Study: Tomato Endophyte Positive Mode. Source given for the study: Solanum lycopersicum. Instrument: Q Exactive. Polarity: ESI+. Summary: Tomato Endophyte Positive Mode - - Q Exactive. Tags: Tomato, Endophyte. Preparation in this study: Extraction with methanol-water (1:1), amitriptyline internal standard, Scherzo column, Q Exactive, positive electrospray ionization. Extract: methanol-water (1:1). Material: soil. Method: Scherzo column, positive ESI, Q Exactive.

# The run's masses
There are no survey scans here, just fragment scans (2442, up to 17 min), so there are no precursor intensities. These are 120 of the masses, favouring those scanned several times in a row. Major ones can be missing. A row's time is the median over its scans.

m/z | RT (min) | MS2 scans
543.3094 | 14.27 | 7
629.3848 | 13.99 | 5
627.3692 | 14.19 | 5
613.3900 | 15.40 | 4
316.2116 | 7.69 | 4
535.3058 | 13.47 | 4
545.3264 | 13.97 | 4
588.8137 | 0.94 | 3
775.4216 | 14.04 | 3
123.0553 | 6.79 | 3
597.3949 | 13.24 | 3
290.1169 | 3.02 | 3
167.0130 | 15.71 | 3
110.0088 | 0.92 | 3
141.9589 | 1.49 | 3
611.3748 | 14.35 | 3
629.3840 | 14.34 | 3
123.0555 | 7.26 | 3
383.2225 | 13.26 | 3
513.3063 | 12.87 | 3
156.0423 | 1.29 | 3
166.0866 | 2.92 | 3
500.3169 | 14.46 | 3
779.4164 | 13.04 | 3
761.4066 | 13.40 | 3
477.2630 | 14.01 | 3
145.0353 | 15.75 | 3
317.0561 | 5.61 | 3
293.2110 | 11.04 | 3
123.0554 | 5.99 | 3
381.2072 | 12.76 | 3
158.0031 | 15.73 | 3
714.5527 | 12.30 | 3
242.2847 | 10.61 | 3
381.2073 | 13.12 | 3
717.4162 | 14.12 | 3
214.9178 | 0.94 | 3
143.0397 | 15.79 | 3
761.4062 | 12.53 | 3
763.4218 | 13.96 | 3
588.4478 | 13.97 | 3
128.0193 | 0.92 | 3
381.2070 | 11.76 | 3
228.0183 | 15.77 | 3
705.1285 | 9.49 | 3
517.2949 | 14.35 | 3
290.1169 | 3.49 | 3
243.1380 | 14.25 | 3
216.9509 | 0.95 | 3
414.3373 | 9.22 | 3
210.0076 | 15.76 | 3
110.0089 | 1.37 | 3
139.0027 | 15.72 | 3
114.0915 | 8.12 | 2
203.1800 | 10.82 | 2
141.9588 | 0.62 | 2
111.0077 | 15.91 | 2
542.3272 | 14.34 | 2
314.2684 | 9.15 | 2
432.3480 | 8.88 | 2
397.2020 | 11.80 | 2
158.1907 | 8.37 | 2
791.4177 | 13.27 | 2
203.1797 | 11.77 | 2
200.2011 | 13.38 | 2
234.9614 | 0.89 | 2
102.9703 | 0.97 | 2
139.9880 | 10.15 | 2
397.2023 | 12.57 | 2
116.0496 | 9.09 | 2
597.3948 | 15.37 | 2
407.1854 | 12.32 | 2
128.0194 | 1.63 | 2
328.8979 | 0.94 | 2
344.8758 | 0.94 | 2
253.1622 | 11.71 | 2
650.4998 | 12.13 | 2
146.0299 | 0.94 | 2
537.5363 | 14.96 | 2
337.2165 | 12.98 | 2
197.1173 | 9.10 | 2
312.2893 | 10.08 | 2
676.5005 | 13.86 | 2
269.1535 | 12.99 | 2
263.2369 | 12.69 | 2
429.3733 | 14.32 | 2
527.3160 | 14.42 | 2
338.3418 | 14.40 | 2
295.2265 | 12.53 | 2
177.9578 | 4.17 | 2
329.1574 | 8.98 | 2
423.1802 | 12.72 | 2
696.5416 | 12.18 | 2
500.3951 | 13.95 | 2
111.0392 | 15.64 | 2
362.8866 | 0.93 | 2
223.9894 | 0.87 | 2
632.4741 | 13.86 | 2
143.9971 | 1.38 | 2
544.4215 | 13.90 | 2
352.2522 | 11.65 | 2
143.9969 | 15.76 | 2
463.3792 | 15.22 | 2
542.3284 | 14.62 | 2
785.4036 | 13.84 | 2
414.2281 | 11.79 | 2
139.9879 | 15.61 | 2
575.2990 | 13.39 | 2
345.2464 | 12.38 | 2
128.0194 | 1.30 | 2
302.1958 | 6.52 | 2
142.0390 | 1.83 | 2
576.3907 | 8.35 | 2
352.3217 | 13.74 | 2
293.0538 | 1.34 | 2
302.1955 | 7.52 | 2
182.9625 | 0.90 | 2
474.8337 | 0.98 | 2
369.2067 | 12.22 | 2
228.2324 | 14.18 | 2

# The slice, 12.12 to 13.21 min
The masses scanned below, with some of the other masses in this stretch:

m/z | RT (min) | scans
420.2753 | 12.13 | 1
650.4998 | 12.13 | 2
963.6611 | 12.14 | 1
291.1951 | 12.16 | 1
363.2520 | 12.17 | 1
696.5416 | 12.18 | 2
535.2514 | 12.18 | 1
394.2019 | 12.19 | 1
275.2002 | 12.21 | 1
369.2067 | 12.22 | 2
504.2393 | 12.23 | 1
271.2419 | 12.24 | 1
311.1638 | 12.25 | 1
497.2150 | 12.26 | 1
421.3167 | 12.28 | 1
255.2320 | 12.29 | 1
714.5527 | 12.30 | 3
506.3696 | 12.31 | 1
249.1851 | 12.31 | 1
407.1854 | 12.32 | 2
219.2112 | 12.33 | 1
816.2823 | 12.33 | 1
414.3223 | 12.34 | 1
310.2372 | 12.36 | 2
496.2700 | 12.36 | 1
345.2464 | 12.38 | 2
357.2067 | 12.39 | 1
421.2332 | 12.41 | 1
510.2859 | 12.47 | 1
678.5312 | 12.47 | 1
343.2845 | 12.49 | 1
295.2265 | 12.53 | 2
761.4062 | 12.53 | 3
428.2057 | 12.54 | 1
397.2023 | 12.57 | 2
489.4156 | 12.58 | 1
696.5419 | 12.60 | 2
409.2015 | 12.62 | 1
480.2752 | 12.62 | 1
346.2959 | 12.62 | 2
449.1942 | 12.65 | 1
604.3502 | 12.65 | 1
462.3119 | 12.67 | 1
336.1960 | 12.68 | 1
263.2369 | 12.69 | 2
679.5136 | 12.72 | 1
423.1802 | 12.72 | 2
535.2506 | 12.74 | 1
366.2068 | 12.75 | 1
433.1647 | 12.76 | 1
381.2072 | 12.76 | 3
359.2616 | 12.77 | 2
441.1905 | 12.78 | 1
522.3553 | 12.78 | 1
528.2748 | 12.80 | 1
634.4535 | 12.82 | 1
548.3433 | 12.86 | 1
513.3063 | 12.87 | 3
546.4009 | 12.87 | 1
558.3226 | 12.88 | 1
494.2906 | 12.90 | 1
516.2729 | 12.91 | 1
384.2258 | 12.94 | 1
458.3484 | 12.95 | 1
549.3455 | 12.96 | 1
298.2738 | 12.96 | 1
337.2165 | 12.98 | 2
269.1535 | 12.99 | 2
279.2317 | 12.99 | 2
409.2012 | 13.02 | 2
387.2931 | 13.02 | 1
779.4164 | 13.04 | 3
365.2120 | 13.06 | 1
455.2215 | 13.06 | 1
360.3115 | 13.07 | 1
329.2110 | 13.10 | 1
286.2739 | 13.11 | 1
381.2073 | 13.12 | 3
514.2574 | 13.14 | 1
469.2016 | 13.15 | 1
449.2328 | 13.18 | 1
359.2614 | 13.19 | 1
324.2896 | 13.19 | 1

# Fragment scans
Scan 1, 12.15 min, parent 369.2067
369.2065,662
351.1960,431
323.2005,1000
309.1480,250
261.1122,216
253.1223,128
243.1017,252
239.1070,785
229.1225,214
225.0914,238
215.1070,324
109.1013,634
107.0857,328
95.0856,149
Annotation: Level 4: C23H29O4+.
Peak assignments: 95.0856 C7H11+ | 107.0857 C8H11+ | 109.1013 C8H13+ | 215.1070 C14H15O2+ | 225.0914 C15H13O2+ | 229.1225 C15H17O2+ | 239.1070 C16H15O2+ | 243.1017 C15H15O3+ | 253.1223 C17H17O2+ | 261.1122 C15H17O4+ | 309.1480 C20H21O3+ (C3H8O lost) | 323.2005 C22H27O2+ (CH2O2 lost) | 351.1960 C23H27O3+ (H2O lost) | 369.2065 C23H29O4+ (precursor)

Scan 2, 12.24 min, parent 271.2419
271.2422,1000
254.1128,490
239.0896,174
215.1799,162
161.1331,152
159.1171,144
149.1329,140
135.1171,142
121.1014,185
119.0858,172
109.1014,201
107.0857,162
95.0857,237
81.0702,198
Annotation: The ion is C20H31+.
Peak assignments: 81.0702 C6H9+ | 95.0857 C7H11+ | 107.0857 C8H11+ | 109.1014 C8H13+ | 119.0858 C9H11+ | 121.1014 C9H13+ | 135.1171 C10H15+ | 149.1329 C11H17+ | 159.1171 C12H15+ | 161.1331 C12H17+ | 215.1799 C16H23+ (C4H8 lost) | 271.2422 C20H31+ (precursor)

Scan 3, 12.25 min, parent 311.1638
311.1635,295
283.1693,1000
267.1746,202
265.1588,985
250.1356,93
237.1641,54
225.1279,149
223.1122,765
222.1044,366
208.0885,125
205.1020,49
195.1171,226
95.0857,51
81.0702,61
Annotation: The ion is C20H23O3+.
Peak assignments: 81.0702 C6H9+ | 95.0857 C7H11+ | 195.1171 C15H15+ | 205.1020 C16H13+ | 208.0885 C15H12O+• | 222.1044 C16H14O+• | 223.1122 C16H15O+ (C4H8O2 lost) | 225.1279 C16H17O+ (C4H6O2 lost) | 237.1641 C18H21+ (C2H2O3 lost) | 265.1588 C19H21O+ (CH2O2 lost) | 267.1746 C19H23O+ (CO2 lost) | 283.1693 C19H23O2+ (CO lost) | 311.1635 C20H23O3+ (precursor)

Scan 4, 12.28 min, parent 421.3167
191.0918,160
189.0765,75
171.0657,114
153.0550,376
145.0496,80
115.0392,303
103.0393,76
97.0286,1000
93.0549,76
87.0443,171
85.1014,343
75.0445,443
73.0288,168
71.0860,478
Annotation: Likely formula C22H44O7 ([M+H]+, ion C22H45O7+).
Possible structures for C22H44O7 [M+H]+ (probability): CCCCCCCCCCCCCCOCC(O)COC1C(O)C(O)C(O)C1O (in silico): 0.14 | something else: 0.86
Peak assignments: 71.0860 C5H11+ | 73.0288 C3H5O2+ | 75.0445 C3H7O2+ | 85.1014 C6H13+ | 87.0443 C4H7O2+ | 93.0549 C3H9O3+ | 97.0286 C5H5O2+ | 103.0393 C4H7O3+ | 115.0392 C5H7O3+ | 145.0496 C6H9O4+ | 153.0550 C8H9O3+ | 171.0657 C8H11O4+ | 189.0765 C8H13O5+ | 191.0918 C8H15O5+

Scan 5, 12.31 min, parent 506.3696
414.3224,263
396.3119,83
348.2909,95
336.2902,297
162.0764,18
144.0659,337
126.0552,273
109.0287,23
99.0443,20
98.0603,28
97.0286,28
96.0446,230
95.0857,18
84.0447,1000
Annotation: Likely formula C26H51NO8 ([M+H]+, ion C26H52NO8+). Likely class: Organooxygen compounds.
Peak assignments: 84.0447 C4H6NO+ | 96.0446 C5H6NO+ | 126.0552 C6H8NO2+ | 144.0659 C6H10NO3+ | 396.3119 C23H42NO4+ | 414.3224 C23H44NO5+ (C3H8O3 lost)

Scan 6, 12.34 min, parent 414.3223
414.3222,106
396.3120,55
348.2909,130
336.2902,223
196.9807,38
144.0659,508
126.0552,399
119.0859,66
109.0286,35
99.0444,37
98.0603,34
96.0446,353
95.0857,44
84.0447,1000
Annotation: The ion is C23H44NO5+. Likely class: Organooxygen compounds.
Peak assignments: 84.0447 C4H6NO+ | 95.0857 C7H11+ | 96.0446 C5H6NO+ | 119.0859 C9H11+ | 126.0552 C6H8NO2+ | 144.0659 C6H10NO3+ | 336.2902 C21H38NO2+ (C2H6O3 lost) | 348.2909 C22H38NO2+ | 396.3120 C23H42NO4+ (H2O lost) | 414.3222 C23H44NO5+ (precursor)

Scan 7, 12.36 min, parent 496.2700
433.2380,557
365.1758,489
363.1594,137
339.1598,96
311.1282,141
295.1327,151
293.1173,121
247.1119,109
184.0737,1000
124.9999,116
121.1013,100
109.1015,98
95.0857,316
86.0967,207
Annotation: Tentative formulas, best first: C29H38NO6+, score 0.79. If C29H38NO6+: fragments: 433.2380 C28H33O4+, 365.1758 C23H25O4+, 363.1594 C23H23O4+, 339.1598 C21H23O4+, 311.1282 C19H19O4+, 295.1327 C19H19O3+, 293.1173 C19H17O3+, 247.1119 C18H15O+, 121.1013 C9H13+, 109.1015 C8H13+, 95.0857 C7H11+, 86.0967 C5H12N+.

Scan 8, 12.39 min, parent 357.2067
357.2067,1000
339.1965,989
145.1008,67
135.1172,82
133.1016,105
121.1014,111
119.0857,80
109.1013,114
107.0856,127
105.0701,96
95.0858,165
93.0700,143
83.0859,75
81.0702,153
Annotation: Level 4: C22H29O4+.
Peak assignments: 81.0702 C6H9+ | 83.0859 C6H11+ | 93.0700 C7H9+ | 95.0858 C7H11+ | 105.0701 C8H9+ | 107.0856 C8H11+ | 109.1013 C8H13+ | 119.0857 C9H11+ | 121.1014 C9H13+ | 133.1016 C10H13+ | 135.1172 C10H15+ | 145.1008 C11H13+ | 339.1965 C22H27O3+ (H2O lost) | 357.2067 C22H29O4+ (precursor)

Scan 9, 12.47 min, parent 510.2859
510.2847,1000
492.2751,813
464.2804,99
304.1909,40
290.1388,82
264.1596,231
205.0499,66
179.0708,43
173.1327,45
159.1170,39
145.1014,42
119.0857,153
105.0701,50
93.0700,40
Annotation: The ion is C30H40NO6+.
Peak assignments: 93.0700 C7H9+ | 105.0701 C8H9+ | 119.0857 C9H11+ | 145.1014 C11H13+ | 159.1170 C12H15+ | 173.1327 C13H17+ | 179.0708 C10H11O3+ | 205.0499 C11H9O4+ | 264.1596 C15H22NO3+ | 290.1388 C16H20NO4+ | 304.1909 C18H26NO3+ | 464.2804 C29H38NO4+ (CH2O2 lost) | 492.2751 C30H38NO5+ (H2O lost) | 510.2847 C30H40NO6+ (precursor)

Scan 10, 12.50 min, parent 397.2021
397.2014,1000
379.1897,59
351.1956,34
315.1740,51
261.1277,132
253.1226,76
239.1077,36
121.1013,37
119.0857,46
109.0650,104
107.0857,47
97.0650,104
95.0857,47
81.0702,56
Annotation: Formula only (level 4): ion C24H29O5+; adduct uncertain.
Peak assignments: 81.0702 C6H9+ | 95.0857 C7H11+ | 97.0650 C6H9O+ | 107.0857 C8H11+ | 109.0650 C7H9O+ | 119.0857 C9H11+ | 121.1013 C9H13+ | 239.1077 C16H15O2+ | 253.1226 C17H17O2+ | 261.1277 C19H17O+ | 315.1740 C23H23O+ | 351.1956 C23H27O3+ (CH2O2 lost) | 379.1897 C24H27O4+ (H2O lost) | 397.2014 C24H29O5+ (precursor)

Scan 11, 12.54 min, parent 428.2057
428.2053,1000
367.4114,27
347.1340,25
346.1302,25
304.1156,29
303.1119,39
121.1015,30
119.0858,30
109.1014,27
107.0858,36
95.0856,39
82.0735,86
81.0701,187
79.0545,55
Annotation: By mass alone: 121.1015 C9H13+, 119.0858 C9H11+, 109.1014 C8H13+, 107.0858 C8H11+, 95.0856 C7H11+, 81.0701 C6H9+, 79.0545 C6H7+.

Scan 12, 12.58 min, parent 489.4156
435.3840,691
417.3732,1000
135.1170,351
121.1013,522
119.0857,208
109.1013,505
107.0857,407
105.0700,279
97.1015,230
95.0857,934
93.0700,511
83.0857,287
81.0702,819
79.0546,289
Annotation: Likely formula C28H56O6 ([M+H]+, ion C28H57O6+).
Possible structures for C28H56O6 [M+H]+ (probability): Tetrasclerol G, CCCCCCCCCCCCCC(O)C(O)CCC(O)C(O)CCCCCCCCC(=O)O: 0.21 | cyclooctacosane-1,1,2,2,3,3-hexol, OC1(O)CCCCCCCCCCCCCCCCCCCCCCCCCC(O)(O)C1(O)O: 0.04 | something else: 0.75
Peak assignments: 79.0546 C6H7+ | 81.0702 C6H9+ | 83.0857 C6H11+ | 93.0700 C7H9+ | 95.0857 C7H11+ | 97.1015 C7H13+ | 105.0700 C8H9+ | 107.0857 C8H11+ | 109.1013 C8H13+ | 119.0857 C9H11+ | 121.1013 C9H13+ | 135.1170 C10H15+ | 417.3732 C28H49O2+ | 435.3840 C28H51O3+ (3 H2O lost)

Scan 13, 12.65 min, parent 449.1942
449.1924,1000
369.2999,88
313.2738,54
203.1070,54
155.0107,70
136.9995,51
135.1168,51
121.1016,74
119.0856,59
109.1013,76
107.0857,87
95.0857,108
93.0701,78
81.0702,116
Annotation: By mass alone: 135.1168 C10H15+, 121.1016 C9H13+, 119.0856 C9H11+, 109.1013 C8H13+, 107.0857 C8H11+, 95.0857 C7H11+, 93.0701 C7H9+, 81.0702 C6H9+.

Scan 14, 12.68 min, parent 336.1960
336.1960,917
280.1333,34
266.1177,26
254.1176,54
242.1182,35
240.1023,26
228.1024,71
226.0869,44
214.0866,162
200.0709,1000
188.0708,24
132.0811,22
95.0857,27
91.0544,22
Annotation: The ion is C22H26NO2+.
Peak assignments: 200.0709 C12H10NO2+ | 214.0866 C13H12NO2+ | 226.0869 C14H12NO2+ | 228.1024 C14H14NO2+ | 254.1176 C16H16NO2+ (C6H10 lost) | 336.1960 C22H26NO2+ (precursor)

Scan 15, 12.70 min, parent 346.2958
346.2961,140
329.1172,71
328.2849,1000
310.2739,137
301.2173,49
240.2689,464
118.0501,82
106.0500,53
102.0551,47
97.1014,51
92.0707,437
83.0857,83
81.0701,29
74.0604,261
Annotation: Likely formula C19H39NO4 ([M+H]+, ion C19H40NO4+).
Possible structures for C19H39NO4 [M+H]+ (probability): CCCCCCCCCCCCCCC(O)C(=O)NC(CO)CO (in silico): 0.16 | something else: 0.84
Peak assignments: 74.0604 C3H8NO+ | 83.0857 C6H11+ | 92.0707 C3H10NO2+ | 97.1014 C7H13+ | 102.0551 C4H8NO2+ | 106.0500 C3H8NO3+ | 118.0501 C4H8NO3+ | 240.2689 C16H34N+ | 310.2739 C19H36NO2+ (2 H2O lost) | 328.2849 C19H38NO3+ (H2O lost) | 346.2961 C19H40NO4+ (precursor)

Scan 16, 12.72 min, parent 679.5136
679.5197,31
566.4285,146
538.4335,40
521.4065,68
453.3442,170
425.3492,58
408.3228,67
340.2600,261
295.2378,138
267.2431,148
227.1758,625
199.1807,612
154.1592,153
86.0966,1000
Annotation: Likely formula C36H66N6O6 ([M+H]+, ion C36H67N6O6+).
Peak assignments: 86.0966 C5H12N+ | 154.1592 C10H20N+ | 199.1807 C11H23N2O+ | 227.1758 C12H23N2O2+ | 267.2431 C16H31N2O+ | 295.2378 C17H31N2O2+ | 340.2600 C18H34N3O3+ | 408.3228 C23H42N3O3+ | 425.3492 C23H45N4O3+ | 453.3442 C24H45N4O4+ | 521.4065 C29H53N4O4+ | 566.4285 C30H56N5O5+ | 679.5197 C36H67N6O6+ (precursor)

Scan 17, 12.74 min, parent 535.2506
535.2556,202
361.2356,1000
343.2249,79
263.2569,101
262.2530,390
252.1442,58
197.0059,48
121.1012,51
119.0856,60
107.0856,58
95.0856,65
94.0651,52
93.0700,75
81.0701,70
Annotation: Likely formula C26H40O10 ([M+Na]+, ion C26H40NaO10+).
Peak assignments: 81.0701 C6H9+ | 93.0700 C7H9+ | 95.0856 C7H11+ | 107.0856 C8H11+ | 119.0856 C9H11+ | 121.1012 C9H13+ | 197.0059 C6H6NaO6+ | 343.2249 C20H32NaO3+ | 361.2356 C20H34NaO4+ | 535.2556 C26H40NaO10+ (precursor)

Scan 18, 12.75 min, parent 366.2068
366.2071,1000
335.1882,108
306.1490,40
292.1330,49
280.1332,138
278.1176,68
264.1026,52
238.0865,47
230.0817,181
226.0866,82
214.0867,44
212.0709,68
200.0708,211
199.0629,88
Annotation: The ion is C23H28NO3+.
Peak assignments: 199.0629 C12H9NO2+• | 200.0708 C12H10NO2+ | 212.0709 C13H10NO2+ | 214.0867 C13H12NO2+ | 226.0866 C14H12NO2+ | 230.0817 C13H12NO3+ | 238.0865 C15H12NO2+ | 264.1026 C17H14NO2+ | 278.1176 C18H16NO2+ (C5H12O lost) | 280.1332 C18H18NO2+ (C5H10O lost) | 292.1330 C19H18NO2+ (C4H10O lost) | 306.1490 C20H20NO2+ (C3H8O lost) | 335.1882 C22H25NO2+• | 366.2071 C23H28NO3+ (precursor)

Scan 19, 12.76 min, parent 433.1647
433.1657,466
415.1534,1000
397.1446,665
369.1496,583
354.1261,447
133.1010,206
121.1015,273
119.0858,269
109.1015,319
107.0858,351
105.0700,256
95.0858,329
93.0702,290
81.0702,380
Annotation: Mass differences fit H2O to 415.1534, 2 H2O to 397.1446, CH2O2 + H2O to 369.1496. By mass alone: 133.1010 C10H13+, 121.1015 C9H13+, 119.0858 C9H11+, 109.1015 C8H13+, 107.0858 C8H11+, 105.0700 C8H9+, 95.0858 C7H11+, 93.0702 C7H9+, 81.0702 C6H9+. Tentative formulas, best first: C18H29N2O8S+, score 0.34.

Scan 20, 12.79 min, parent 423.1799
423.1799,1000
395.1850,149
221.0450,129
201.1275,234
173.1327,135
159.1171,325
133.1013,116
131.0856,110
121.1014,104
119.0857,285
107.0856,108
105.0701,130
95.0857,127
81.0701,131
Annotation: Best ion formula, uncertain: C25H27O6+.
Peak assignments: 81.0701 C6H9+ | 95.0857 C7H11+ | 105.0701 C8H9+ | 107.0856 C8H11+ | 119.0857 C9H11+ | 121.1014 C9H13+ | 131.0856 C10H11+ | 133.1013 C10H13+ | 159.1171 C12H15+ | 173.1327 C13H17+ | 201.1275 C14H17O+ | 221.0450 C11H9O5+ | 395.1850 C24H27O5+ (CO lost) | 423.1799 C25H27O6+ (precursor)

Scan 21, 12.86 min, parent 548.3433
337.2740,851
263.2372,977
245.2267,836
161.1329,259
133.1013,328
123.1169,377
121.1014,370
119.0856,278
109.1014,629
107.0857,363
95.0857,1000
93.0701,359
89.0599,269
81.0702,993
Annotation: Likely formula C27H46O10 ([M+NH4]+, ion C27H50NO10+).
Peak assignments: 81.0702 C6H9+ | 89.0599 C4H9O2+ | 93.0701 C7H9+ | 95.0857 C7H11+ | 107.0857 C8H11+ | 109.1014 C8H13+ | 119.0856 C9H11+ | 121.1014 C9H13+ | 123.1169 C9H15+ | 133.1013 C10H13+ | 161.1329 C12H17+ | 245.2267 C18H29+ | 263.2372 C18H31O+ | 337.2740 C21H37O3+

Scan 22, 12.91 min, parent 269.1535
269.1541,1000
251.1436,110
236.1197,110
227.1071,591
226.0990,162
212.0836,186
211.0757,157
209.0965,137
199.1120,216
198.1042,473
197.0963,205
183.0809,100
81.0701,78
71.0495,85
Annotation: The ion is C18H21O2+.
Peak assignments: 71.0495 C4H7O+ | 81.0701 C6H9+ | 183.0809 C13H11O+ (C5H10O lost) | 197.0963 C14H13O+ (C4H8O lost) | 198.1042 C14H14O+• | 199.1120 C14H15O+ (C4H6O lost) | 209.0965 C15H13O+ (C3H8O lost) | 211.0757 C14H11O2+ (C4H10 lost) | 212.0836 C14H12O2+• | 226.0990 C15H14O2+• | 227.1071 C15H15O2+ (C3H6 lost) | 236.1197 C17H16O+• | 251.1436 C18H19O+ (H2O lost) | 269.1541 C18H21O2+ (precursor)

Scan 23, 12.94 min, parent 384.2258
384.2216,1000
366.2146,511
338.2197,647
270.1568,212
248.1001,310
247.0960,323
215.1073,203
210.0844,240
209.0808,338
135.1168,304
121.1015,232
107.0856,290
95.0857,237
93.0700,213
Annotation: Mass differences fit H2O to 366.2146, CH2O2 to 338.2197. By mass alone: 135.1168 C10H15+, 121.1015 C9H13+, 107.0856 C8H11+, 95.0857 C7H11+, 93.0700 C7H9+. Tentative formulas, best first: C20H31N3NaO3+, score 0.11.

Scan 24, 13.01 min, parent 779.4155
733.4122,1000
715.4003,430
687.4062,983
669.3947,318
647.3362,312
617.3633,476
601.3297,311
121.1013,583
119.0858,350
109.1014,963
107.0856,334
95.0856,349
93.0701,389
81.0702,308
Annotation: Mass differences fit CH2O2 to 733.4122, CH2O2 + H2O to 715.4003, C6H10O5 to 617.3633. By mass alone: 121.1013 C9H13+, 119.0858 C9H11+, 109.1014 C8H13+, 107.0856 C8H11+, 95.0856 C7H11+, 93.0701 C7H9+, 81.0702 C6H9+.

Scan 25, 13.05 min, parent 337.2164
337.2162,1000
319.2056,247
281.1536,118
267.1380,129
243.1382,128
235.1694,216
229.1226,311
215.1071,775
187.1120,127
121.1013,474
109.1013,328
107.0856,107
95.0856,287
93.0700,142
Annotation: The ion is C23H29O2+.
Peak assignments: 93.0700 C7H9+ | 95.0856 C7H11+ | 107.0856 C8H11+ | 109.1013 C8H13+ | 121.1013 C9H13+ | 187.1120 C13H15O+ | 215.1071 C14H15O2+ | 229.1226 C15H17O2+ | 235.1694 C15H23O2+ | 243.1382 C16H19O2+ (C7H10 lost) | 267.1380 C18H19O2+ (C5H10 lost) | 281.1536 C19H21O2+ (C4H8 lost) | 319.2056 C23H27O+ (H2O lost) | 337.2162 C23H29O2+ (precursor)

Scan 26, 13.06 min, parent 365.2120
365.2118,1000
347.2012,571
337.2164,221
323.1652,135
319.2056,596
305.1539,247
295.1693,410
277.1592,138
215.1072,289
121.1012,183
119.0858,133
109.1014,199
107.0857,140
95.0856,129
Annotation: Best ion formula, uncertain: C24H29O3+.
Peak assignments: 95.0856 C7H11+ | 107.0857 C8H11+ | 109.1014 C8H13+ | 119.0858 C9H11+ | 121.1012 C9H13+ | 215.1072 C14H15O2+ | 277.1592 C20H21O+ (C4H8O2 lost) | 295.1693 C20H23O2+ (C4H6O lost) | 305.1539 C21H21O2+ (C3H8O lost) | 319.2056 C23H27O+ (CH2O2 lost) | 323.1652 C21H23O3+ (C3H6 lost) | 337.2164 C23H29O2+ (CO lost) | 347.2012 C24H27O2+ (H2O lost) | 365.2118 C24H29O3+ (precursor)

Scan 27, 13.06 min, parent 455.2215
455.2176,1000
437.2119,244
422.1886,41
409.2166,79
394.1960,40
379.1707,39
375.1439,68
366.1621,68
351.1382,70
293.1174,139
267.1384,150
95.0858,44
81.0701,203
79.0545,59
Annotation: Mass differences fit H2O to 437.2119, CH2O2 to 409.2166. Tentative formulas, best first: C30H31O4+, score 0.79; C22H35N2O6S+, score 0.14. If C30H31O4+: fragments: 437.2119 C30H29O3+, 409.2166 C29H29O2+, 379.1707 C27H23O2+, 351.1382 C25H19O2+, 293.1174 C19H17O3+, 267.1384 C18H19O2+, 95.0858 C7H11+, 81.0701 C6H9+, 79.0545 C6H7+.

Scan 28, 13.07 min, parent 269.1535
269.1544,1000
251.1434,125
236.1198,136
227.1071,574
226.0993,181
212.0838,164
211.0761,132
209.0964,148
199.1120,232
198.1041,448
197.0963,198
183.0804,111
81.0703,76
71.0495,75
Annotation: The ion is C18H21O2+.
Peak assignments: 71.0495 C4H7O+ | 81.0703 C6H9+ | 183.0804 C13H11O+ (C5H10O lost) | 197.0963 C14H13O+ (C4H8O lost) | 198.1041 C14H14O+• | 199.1120 C14H15O+ (C4H6O lost) | 209.0964 C15H13O+ (C3H8O lost) | 211.0761 C14H11O2+ (C4H10 lost) | 212.0838 C14H12O2+• | 226.0993 C15H14O2+• | 227.1071 C15H15O2+ (C3H6 lost) | 236.1198 C17H16O+• | 251.1434 C18H19O+ (H2O lost) | 269.1544 C18H21O2+ (precursor)

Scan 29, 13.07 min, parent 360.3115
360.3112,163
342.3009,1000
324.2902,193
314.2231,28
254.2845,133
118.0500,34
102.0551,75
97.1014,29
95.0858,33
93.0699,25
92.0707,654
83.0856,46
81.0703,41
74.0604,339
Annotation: Likely formula C20H41NO4 ([M+H]+, ion C20H42NO4+).
Peak assignments: 74.0604 C3H8NO+ | 81.0703 C6H9+ | 83.0856 C6H11+ | 92.0707 C3H10NO2+ | 102.0551 C4H8NO2+ | 254.2845 C17H36N+ | 324.2902 C20H38NO2+ (2 H2O lost) | 342.3009 C20H40NO3+ (H2O lost) | 360.3112 C20H42NO4+ (precursor)

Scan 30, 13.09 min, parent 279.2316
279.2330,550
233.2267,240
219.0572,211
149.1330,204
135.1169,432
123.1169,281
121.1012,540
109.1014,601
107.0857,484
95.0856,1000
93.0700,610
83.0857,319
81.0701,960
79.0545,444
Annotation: The ion is C18H31O2+. Likely class: Fatty Acyls.
Peak assignments: 79.0545 C6H7+ | 81.0701 C6H9+ | 83.0857 C6H11+ | 93.0700 C7H9+ | 95.0856 C7H11+ | 107.0857 C8H11+ | 109.1014 C8H13+ | 121.1012 C9H13+ | 123.1169 C9H15+ | 135.1169 C10H15+ | 149.1330 C11H17+ | 233.2267 C17H29+ (CH2O2 lost) | 279.2330 C18H31O2+ (precursor)

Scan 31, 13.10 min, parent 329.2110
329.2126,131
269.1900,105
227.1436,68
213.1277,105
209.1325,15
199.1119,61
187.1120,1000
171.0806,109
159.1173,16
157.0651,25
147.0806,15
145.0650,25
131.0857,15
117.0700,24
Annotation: The ion is C21H29O3+.
Peak assignments: 171.0806 C12H11O+ | 187.1120 C13H15O+ | 199.1119 C14H15O+ | 213.1277 C15H17O+ | 227.1436 C16H19O+ | 269.1900 C19H25O+ (C2H4O2 lost) | 329.2126 C21H29O3+ (precursor)

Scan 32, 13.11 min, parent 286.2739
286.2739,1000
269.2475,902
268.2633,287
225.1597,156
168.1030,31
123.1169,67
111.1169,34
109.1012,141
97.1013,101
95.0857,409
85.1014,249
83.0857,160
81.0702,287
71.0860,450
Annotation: Likely Pentadecanoyl Ethanolamide, CCCCCCCCCCCCCCC(=O)NCCO or a close isomer (C17H35NO2, [M+H]+).
Possible structures for C17H35NO2 [M+H]+ (probability): Pentadecanoyl Ethanolamide, CCCCCCCCCCCCCCC(=O)NCCO: 0.12 | something else: 0.88
Peak assignments: 71.0860 C5H11+ | 81.0702 C6H9+ | 83.0857 C6H11+ | 85.1014 C6H13+ | 95.0857 C7H11+ | 97.1013 C7H13+ | 109.1012 C8H13+ | 123.1169 C9H15+ | 268.2633 C17H34NO+ (H2O lost) | 269.2475 C17H33O2+ (NH3 lost) | 286.2739 C17H36NO2+ (precursor)

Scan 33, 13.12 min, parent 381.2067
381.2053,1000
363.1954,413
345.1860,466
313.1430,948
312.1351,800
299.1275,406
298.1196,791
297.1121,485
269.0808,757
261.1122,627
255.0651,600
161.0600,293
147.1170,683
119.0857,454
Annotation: Best ion formula, uncertain: C24H29O4+.
Peak assignments: 119.0857 C9H11+ | 147.1170 C11H15+ | 161.0600 C10H9O2+ | 255.0651 C15H11O4+ | 261.1122 C15H17O4+ | 269.0808 C16H13O4+ | 297.1121 C18H17O4+ (C6H12 lost) | 298.1196 C18H18O4+• | 299.1275 C18H19O4+ (C6H10 lost) | 312.1351 C19H20O4+• | 313.1430 C19H21O4+ (C5H8 lost) | 345.1860 C24H25O2+ (2 H2O lost) | 363.1954 C24H27O3+ (H2O lost) | 381.2053 C24H29O4+ (precursor)

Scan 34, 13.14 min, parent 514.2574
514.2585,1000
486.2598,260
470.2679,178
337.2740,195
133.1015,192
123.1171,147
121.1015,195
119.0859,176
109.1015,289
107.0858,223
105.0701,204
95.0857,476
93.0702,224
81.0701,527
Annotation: Mass differences fit CO2 to 470.2679. By mass alone: 133.1015 C10H13+, 123.1171 C9H15+, 121.1015 C9H13+, 119.0859 C9H11+, 109.1015 C8H13+, 107.0858 C8H11+, 105.0701 C8H9+, 95.0857 C7H11+, 93.0702 C7H9+, 81.0701 C6H9+. Tentative formulas, best first: C24H40N3O7S+, score 0.09.

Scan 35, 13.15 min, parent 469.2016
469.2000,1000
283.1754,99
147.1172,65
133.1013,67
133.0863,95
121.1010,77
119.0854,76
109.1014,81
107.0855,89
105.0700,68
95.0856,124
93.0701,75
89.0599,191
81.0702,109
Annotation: By mass alone: 147.1172 C11H15+, 133.1013 C10H13+, 133.0863 C6H13O3+, 121.1010 C9H13+, 119.0854 C9H11+, 109.1014 C8H13+, 107.0855 C8H11+, 105.0700 C8H9+, 95.0856 C7H11+, 93.0701 C7H9+, 89.0599 C4H9O2+, 81.0702 C6H9+. Possible markers: 133.0863 (polyethylene glycol unit), 89.0599 (polyethylene glycol unit). Tentative formulas, best first: C18H33N2O12+, score 0.18.

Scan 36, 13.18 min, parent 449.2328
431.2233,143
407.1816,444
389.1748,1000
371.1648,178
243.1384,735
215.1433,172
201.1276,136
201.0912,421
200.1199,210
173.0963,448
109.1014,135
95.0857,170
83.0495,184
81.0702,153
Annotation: Best ion formula, uncertain: C28H33O5+.
Peak assignments: 81.0702 C6H9+ | 83.0495 C5H7O+ | 95.0857 C7H11+ | 109.1014 C8H13+ | 173.0963 C12H13O+ | 200.1199 C14H16O+• | 201.0912 C13H13O2+ | 201.1276 C14H17O+ | 215.1433 C15H19O+ | 243.1384 C16H19O2+ | 371.1648 C25H23O3+ | 389.1748 C25H25O4+ (C3H8O lost) | 431.2233 C28H31O4+ (H2O lost)

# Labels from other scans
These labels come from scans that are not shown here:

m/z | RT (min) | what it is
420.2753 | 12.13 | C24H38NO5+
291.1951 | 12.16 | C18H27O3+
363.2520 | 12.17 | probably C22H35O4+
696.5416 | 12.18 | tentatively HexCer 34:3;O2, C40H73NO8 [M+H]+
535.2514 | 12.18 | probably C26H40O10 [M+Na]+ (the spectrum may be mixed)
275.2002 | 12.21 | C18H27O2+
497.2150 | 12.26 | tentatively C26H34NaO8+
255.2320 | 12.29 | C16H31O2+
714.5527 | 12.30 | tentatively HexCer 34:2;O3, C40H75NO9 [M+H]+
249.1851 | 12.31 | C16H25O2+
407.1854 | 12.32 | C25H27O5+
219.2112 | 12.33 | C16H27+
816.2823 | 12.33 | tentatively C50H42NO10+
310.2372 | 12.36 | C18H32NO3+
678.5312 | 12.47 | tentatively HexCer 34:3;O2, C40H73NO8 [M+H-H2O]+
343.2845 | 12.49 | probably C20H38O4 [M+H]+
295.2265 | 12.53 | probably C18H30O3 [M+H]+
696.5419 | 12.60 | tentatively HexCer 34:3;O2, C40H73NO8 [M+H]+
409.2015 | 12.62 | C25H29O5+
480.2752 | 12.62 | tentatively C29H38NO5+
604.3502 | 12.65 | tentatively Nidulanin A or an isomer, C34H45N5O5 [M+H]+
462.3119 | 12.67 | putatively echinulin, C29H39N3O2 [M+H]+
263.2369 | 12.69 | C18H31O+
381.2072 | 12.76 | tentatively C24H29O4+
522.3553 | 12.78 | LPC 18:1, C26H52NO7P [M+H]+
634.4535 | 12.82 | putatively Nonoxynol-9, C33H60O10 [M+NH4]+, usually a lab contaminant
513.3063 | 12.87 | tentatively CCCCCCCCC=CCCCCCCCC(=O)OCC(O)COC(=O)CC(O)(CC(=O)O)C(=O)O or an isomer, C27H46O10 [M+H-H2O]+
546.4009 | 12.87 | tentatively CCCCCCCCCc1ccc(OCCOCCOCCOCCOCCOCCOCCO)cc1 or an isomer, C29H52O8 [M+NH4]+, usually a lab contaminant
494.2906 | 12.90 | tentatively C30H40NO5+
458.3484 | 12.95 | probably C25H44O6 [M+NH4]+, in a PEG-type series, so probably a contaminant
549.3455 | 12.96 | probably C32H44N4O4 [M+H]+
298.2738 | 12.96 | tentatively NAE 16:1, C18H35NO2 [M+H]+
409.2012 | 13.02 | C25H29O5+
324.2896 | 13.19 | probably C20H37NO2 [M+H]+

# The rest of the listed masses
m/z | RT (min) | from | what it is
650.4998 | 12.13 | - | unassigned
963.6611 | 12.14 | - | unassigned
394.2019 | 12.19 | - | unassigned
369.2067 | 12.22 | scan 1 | C23H29O4+
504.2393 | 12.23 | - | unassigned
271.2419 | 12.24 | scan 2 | C20H31+
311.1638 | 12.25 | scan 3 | C20H23O3+
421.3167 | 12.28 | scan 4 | probably C22H44O7 [M+H]+
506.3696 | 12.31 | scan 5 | probably C26H51NO8 [M+H]+
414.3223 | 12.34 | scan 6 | C23H44NO5+
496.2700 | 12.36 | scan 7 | unassigned
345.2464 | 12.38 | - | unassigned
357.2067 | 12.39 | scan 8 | C22H29O4+
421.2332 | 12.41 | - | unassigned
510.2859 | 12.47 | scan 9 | C30H40NO6+
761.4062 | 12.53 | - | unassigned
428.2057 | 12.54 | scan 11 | unassigned
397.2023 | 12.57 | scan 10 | C24H29O5+
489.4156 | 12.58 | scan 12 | probably C28H56O6 [M+H]+
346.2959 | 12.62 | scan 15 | probably C19H39NO4 [M+H]+
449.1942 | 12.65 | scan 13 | unassigned
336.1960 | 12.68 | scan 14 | C22H26NO2+
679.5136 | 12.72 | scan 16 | probably C36H66N6O6 [M+H]+
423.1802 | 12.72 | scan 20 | tentatively C25H27O6+
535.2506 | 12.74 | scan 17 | probably C26H40O10 [M+Na]+
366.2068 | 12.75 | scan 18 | C23H28NO3+
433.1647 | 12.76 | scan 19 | unassigned
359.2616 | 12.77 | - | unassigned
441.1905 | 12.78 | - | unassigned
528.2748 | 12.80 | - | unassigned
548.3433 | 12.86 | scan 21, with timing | probably [M+NH4]+ of the molecule that gives 513.3063 (C27H46O10)
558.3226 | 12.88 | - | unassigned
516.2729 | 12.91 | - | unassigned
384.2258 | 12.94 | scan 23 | unassigned
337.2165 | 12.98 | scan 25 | C23H29O2+
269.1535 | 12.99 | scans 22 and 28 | C18H21O2+
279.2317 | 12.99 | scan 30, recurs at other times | C18H31O2+ (perhaps background, or a peak's tail)
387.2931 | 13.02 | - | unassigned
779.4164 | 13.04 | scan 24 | unassigned
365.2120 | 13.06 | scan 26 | tentatively C24H29O3+
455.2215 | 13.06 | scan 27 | unassigned
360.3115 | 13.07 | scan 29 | probably C20H41NO4 [M+H]+
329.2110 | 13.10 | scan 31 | C21H29O3+
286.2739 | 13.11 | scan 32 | likely Pentadecanoyl Ethanolamide or an isomer, C17H35NO2 [M+H]+
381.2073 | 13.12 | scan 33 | tentatively C24H29O4+
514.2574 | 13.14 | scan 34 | unassigned
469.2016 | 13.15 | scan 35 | unassigned
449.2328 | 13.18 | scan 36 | tentatively C28H33O5+
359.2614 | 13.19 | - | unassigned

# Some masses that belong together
- At 12.87 min, 2 masses probably come from one molecule, tentatively CCCCCCCCC=CCCCCCCCC(=O)OCC(O)COC(=O)CC(O)(CC(=O)O)C(=O)O or an isomer (C27H46O10): 513.3063 [M+H-H2O]+ and 548.3433 [M+NH4]+.